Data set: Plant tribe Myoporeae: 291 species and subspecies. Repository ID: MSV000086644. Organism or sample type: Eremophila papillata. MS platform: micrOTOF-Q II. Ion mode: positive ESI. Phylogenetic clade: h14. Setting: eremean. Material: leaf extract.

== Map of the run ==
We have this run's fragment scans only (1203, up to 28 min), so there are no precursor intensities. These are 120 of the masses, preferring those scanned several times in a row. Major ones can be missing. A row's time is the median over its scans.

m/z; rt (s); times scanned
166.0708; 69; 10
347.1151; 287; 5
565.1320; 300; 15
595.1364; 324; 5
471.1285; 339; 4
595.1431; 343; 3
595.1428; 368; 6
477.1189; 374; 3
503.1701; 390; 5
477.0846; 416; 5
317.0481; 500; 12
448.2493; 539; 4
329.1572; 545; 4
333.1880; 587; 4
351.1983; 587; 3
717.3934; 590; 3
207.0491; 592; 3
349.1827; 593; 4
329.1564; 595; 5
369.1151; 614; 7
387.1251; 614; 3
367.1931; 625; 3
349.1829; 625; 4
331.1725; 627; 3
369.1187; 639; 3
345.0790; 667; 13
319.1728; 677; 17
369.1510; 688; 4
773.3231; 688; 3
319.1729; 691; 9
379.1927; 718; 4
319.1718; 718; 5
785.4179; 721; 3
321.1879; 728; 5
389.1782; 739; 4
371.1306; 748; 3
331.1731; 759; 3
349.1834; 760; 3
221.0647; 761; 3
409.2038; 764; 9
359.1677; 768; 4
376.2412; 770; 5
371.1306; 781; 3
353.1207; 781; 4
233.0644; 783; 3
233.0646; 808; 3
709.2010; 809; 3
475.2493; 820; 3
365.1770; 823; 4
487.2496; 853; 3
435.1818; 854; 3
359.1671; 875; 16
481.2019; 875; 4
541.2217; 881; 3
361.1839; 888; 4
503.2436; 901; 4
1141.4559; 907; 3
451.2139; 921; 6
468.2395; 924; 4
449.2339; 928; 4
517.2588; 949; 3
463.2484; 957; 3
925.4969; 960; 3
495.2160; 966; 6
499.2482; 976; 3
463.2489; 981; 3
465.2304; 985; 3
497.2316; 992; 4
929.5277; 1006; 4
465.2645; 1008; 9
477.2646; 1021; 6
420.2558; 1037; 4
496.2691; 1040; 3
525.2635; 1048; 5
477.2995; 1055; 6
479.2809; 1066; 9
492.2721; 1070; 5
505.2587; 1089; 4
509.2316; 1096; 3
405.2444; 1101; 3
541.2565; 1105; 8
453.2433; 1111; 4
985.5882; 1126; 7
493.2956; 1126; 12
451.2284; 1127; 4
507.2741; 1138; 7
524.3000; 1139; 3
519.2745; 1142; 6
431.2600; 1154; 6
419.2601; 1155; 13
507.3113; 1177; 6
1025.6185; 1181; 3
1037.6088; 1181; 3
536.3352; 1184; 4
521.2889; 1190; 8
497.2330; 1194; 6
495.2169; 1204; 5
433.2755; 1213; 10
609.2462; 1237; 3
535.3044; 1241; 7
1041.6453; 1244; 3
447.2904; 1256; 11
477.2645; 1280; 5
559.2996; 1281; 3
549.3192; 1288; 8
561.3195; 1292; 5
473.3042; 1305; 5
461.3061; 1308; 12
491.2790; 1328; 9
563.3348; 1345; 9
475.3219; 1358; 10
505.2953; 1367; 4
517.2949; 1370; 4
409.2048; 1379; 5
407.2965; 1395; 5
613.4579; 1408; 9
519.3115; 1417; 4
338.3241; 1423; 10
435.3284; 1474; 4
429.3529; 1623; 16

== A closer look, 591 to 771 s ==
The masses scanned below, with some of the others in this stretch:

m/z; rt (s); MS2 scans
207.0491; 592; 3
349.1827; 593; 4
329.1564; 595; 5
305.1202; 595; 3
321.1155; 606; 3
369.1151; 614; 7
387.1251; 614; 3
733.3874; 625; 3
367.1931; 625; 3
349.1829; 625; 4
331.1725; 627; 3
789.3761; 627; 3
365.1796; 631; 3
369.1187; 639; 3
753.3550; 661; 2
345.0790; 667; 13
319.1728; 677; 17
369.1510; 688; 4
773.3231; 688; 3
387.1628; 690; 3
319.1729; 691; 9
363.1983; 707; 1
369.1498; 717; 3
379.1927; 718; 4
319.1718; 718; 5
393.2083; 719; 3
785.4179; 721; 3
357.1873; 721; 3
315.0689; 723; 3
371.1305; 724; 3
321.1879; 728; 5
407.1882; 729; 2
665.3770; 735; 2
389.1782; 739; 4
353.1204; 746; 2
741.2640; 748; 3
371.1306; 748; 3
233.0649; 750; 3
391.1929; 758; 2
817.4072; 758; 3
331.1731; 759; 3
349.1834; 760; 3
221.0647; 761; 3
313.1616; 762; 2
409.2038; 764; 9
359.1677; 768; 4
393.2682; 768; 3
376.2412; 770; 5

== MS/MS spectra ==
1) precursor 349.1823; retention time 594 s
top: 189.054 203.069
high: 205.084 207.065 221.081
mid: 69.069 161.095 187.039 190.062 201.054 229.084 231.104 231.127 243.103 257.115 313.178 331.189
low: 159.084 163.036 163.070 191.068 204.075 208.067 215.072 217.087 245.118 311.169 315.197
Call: Tentative composition C12H25N6O6+. This spectrum alone may not be enough to confirm it.
Structure candidates for C12H24N6O6 [M+H]+, most likely first:
COCN(CO)c1nc(N(CO)COC)nc(N(CO)COC)n1, p=18%
COCN(CO)c1nc(N(CO)CO)nc(N(COC)COC)n1, p=14%
none of these, p=68%
Peak formulas, by exact mass:
311.169 = C9H23N6O6+ (C3H2 lost)
229.084 = C9H13N2O5+
69.069 = C5H9+

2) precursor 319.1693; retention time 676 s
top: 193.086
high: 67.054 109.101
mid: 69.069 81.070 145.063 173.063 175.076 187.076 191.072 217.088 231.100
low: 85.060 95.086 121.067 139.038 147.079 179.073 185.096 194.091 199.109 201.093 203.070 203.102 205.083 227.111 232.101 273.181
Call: Probably not a sample metabolite as such: calcium adduct ion, CaC15H32O2Cl+.

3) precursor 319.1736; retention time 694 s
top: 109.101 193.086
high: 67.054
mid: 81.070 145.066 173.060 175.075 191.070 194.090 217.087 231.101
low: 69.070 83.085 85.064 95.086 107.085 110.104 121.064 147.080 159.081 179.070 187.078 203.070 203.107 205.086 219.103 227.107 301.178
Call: Probably not a sample metabolite as such: calcium adduct ion, CaC15H32O2Cl+.

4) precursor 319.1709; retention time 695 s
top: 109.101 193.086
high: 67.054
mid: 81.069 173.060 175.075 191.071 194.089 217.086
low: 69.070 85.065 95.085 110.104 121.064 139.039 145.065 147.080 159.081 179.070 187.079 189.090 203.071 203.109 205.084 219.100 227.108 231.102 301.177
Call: Probably not a sample metabolite as such: calcium adduct ion, CaC15H32O2Cl+.

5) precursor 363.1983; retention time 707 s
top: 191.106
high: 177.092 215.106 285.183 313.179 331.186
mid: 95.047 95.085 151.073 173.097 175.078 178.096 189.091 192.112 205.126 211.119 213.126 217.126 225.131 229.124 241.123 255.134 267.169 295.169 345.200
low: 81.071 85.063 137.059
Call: Tentative composition C13H27N6O6+. This spectrum alone may not be enough to confirm it.
Peak formulas, by exact mass:
313.179 = C9H25N6O6+ (C4H2 lost)
295.169 = C9H23N6O5+ (C4H4O lost)
137.059 = C8H9O2+
95.085 = C7H11+
81.071 = C6H9+

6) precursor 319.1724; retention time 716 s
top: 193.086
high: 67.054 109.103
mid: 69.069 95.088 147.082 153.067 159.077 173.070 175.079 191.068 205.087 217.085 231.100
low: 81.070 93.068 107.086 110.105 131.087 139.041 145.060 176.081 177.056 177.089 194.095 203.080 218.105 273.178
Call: Probably not a sample metabolite as such: calcium adduct ion, CaC15H32O2Cl+.

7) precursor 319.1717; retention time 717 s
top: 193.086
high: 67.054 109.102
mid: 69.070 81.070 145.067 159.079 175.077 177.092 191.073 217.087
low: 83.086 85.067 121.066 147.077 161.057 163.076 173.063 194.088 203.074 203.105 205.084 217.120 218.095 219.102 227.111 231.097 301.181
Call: Probably not a sample metabolite as such: calcium adduct ion, CaC15H32O2Cl+.

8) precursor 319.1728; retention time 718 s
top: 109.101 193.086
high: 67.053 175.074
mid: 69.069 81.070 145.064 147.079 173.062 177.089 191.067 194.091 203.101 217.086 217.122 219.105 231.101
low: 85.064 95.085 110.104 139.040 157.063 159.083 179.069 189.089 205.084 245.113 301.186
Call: Probably not a sample metabolite as such: calcium adduct ion, CaC15H32O2Cl+.

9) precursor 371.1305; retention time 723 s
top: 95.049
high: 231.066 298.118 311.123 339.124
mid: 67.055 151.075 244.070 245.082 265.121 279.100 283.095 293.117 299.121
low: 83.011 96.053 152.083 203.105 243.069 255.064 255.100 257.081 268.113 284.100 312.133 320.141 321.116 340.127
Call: Likely metal adduct ion.

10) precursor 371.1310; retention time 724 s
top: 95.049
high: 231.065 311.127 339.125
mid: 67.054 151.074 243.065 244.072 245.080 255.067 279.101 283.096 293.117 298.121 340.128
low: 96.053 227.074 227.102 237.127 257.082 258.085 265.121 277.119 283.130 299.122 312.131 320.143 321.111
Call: Likely metal adduct ion.

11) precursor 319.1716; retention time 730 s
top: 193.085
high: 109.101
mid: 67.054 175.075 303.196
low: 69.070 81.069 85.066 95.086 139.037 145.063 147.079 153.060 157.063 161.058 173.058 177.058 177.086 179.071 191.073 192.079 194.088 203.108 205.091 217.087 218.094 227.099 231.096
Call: Probably not a sample metabolite as such: calcium adduct ion, CaC15H32O2Cl+.

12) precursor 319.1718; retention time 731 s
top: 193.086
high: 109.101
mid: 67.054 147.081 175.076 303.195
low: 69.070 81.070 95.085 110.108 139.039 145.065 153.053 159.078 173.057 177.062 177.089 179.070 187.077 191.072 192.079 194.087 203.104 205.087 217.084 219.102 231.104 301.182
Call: Probably not a sample metabolite as such: calcium adduct ion, CaC15H32O2Cl+.

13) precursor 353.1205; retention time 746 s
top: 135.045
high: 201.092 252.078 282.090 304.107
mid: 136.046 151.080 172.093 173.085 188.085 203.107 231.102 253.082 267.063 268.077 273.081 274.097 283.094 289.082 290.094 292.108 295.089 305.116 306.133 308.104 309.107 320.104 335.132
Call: Probably not a sample metabolite as such: calcium adduct ion, CaC18H21N2O3+.

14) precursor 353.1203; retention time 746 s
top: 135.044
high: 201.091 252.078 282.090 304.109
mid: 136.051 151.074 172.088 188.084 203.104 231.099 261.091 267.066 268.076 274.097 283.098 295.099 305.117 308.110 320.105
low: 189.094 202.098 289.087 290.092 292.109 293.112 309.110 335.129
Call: Probably not a sample metabolite as such: calcium adduct ion, CaC18H21N2O3+.

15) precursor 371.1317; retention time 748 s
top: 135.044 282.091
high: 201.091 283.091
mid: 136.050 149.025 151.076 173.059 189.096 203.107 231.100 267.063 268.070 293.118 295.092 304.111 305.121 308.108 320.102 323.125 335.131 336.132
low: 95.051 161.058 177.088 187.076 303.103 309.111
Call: Probably not a sample metabolite as such: calcium adduct ion, CaC18H23N2O4+.

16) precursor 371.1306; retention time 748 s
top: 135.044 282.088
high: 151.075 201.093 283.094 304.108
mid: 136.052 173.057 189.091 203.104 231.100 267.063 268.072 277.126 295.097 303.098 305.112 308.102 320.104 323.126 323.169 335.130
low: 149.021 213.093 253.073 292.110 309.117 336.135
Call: Probably not a sample metabolite as such: calcium adduct ion, CaC18H23N2O4+.

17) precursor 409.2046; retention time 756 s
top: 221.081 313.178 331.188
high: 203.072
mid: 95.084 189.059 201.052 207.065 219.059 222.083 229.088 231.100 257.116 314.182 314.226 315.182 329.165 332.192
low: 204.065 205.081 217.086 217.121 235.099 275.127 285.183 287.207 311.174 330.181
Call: Tentative composition C17H30N4NaO6+. This spectrum alone may not be enough to confirm it.
Peak formulas, by exact mass:
331.188 = C15H27N2O6+ (C2H3N2Na lost)
330.181 = C16H25N3NaO3+ (CH5NO3 lost)
329.165 = C13H26N2NaO6+ (C4H4N2 lost)
313.178 = C15H25N2O5+ (C2H5N2NaO lost)
311.174 = C14H23N4O4+ (C3H7NaO2 lost)
285.183 = C14H25N2O4+
229.088 = C14H13O3+
203.072 = C12H11O3+

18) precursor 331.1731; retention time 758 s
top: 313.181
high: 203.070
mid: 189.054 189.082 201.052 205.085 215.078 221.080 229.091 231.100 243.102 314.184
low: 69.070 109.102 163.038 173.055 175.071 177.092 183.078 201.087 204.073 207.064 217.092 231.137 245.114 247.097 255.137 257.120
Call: Tentative composition C16H27O7+. This spectrum alone may not be enough to confirm it. Much of the strong signal is not assigned to this ion.

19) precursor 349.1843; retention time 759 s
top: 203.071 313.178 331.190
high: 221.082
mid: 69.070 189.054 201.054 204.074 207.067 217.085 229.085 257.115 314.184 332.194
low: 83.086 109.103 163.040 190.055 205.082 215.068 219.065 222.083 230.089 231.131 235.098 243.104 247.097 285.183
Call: Tentative composition C12H25N6O6+. This spectrum alone may not be enough to confirm it. Much of the strong signal is not assigned to this ion.

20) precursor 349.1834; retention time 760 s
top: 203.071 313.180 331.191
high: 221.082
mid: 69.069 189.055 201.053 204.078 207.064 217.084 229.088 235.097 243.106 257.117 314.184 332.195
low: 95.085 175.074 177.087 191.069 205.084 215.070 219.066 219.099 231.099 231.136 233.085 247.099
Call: Tentative composition C12H25N6O6+. This spectrum alone may not be enough to confirm it.

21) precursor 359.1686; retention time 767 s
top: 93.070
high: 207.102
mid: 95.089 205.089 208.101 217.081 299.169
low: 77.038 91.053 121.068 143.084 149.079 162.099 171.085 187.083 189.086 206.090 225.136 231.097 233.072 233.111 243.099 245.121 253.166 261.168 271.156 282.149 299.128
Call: Probably not a sample metabolite as such: calcium adduct ion, CaC17H32O3Cl+.

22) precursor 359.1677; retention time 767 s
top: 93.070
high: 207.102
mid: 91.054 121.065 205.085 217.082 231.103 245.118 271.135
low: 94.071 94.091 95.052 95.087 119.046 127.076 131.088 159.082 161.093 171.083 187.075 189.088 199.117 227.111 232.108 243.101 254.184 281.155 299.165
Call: Probably not a sample metabolite as such: calcium adduct ion, CaC17H32O3Cl+.

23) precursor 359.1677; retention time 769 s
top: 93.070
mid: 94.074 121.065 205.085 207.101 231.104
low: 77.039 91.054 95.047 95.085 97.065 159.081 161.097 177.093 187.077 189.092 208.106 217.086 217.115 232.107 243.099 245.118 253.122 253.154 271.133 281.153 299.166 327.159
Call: Probably not a sample metabolite as such: calcium adduct ion, CaC17H32O3Cl+.

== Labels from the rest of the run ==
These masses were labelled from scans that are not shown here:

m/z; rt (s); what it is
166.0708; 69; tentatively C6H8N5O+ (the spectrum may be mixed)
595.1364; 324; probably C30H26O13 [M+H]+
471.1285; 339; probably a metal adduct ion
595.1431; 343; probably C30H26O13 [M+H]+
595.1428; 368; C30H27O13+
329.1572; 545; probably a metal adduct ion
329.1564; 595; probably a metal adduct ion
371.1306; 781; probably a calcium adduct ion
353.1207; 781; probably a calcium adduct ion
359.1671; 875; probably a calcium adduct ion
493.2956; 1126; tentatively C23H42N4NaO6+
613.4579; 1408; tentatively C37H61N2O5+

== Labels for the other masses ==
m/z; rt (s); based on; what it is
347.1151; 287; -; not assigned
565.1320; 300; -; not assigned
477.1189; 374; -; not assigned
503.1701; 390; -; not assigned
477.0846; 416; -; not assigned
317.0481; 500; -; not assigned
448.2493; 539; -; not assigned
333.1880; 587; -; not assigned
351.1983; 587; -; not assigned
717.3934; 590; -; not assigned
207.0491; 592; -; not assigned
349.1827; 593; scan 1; tentatively C12H25N6O6+
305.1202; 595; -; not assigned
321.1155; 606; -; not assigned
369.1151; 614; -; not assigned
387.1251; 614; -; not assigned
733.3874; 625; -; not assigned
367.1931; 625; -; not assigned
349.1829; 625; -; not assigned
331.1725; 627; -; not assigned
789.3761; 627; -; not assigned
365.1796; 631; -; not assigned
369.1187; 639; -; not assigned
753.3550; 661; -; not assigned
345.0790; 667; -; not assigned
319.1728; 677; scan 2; probably a calcium adduct ion
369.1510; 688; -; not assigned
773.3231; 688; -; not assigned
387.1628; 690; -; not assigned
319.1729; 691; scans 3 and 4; probably a calcium adduct ion
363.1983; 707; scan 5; tentatively C13H27N6O6+
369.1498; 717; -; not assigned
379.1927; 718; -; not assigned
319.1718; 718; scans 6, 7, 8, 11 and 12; probably a calcium adduct ion
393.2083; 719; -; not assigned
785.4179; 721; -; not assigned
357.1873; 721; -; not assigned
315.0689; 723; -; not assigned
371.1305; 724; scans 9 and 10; probably a metal adduct ion
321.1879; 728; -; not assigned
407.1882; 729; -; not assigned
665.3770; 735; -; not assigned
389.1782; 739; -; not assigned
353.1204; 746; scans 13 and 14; probably a calcium adduct ion
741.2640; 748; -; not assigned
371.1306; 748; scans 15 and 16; probably a calcium adduct ion
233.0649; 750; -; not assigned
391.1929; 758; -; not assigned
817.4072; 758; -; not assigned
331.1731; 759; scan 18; tentatively C16H27O7+ (the spectrum may be mixed)
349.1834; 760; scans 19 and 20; tentatively C12H25N6O6+ (the spectrum may be mixed)
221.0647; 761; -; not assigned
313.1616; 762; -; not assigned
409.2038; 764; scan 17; tentatively C17H30N4NaO6+
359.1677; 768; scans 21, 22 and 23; probably a calcium adduct ion
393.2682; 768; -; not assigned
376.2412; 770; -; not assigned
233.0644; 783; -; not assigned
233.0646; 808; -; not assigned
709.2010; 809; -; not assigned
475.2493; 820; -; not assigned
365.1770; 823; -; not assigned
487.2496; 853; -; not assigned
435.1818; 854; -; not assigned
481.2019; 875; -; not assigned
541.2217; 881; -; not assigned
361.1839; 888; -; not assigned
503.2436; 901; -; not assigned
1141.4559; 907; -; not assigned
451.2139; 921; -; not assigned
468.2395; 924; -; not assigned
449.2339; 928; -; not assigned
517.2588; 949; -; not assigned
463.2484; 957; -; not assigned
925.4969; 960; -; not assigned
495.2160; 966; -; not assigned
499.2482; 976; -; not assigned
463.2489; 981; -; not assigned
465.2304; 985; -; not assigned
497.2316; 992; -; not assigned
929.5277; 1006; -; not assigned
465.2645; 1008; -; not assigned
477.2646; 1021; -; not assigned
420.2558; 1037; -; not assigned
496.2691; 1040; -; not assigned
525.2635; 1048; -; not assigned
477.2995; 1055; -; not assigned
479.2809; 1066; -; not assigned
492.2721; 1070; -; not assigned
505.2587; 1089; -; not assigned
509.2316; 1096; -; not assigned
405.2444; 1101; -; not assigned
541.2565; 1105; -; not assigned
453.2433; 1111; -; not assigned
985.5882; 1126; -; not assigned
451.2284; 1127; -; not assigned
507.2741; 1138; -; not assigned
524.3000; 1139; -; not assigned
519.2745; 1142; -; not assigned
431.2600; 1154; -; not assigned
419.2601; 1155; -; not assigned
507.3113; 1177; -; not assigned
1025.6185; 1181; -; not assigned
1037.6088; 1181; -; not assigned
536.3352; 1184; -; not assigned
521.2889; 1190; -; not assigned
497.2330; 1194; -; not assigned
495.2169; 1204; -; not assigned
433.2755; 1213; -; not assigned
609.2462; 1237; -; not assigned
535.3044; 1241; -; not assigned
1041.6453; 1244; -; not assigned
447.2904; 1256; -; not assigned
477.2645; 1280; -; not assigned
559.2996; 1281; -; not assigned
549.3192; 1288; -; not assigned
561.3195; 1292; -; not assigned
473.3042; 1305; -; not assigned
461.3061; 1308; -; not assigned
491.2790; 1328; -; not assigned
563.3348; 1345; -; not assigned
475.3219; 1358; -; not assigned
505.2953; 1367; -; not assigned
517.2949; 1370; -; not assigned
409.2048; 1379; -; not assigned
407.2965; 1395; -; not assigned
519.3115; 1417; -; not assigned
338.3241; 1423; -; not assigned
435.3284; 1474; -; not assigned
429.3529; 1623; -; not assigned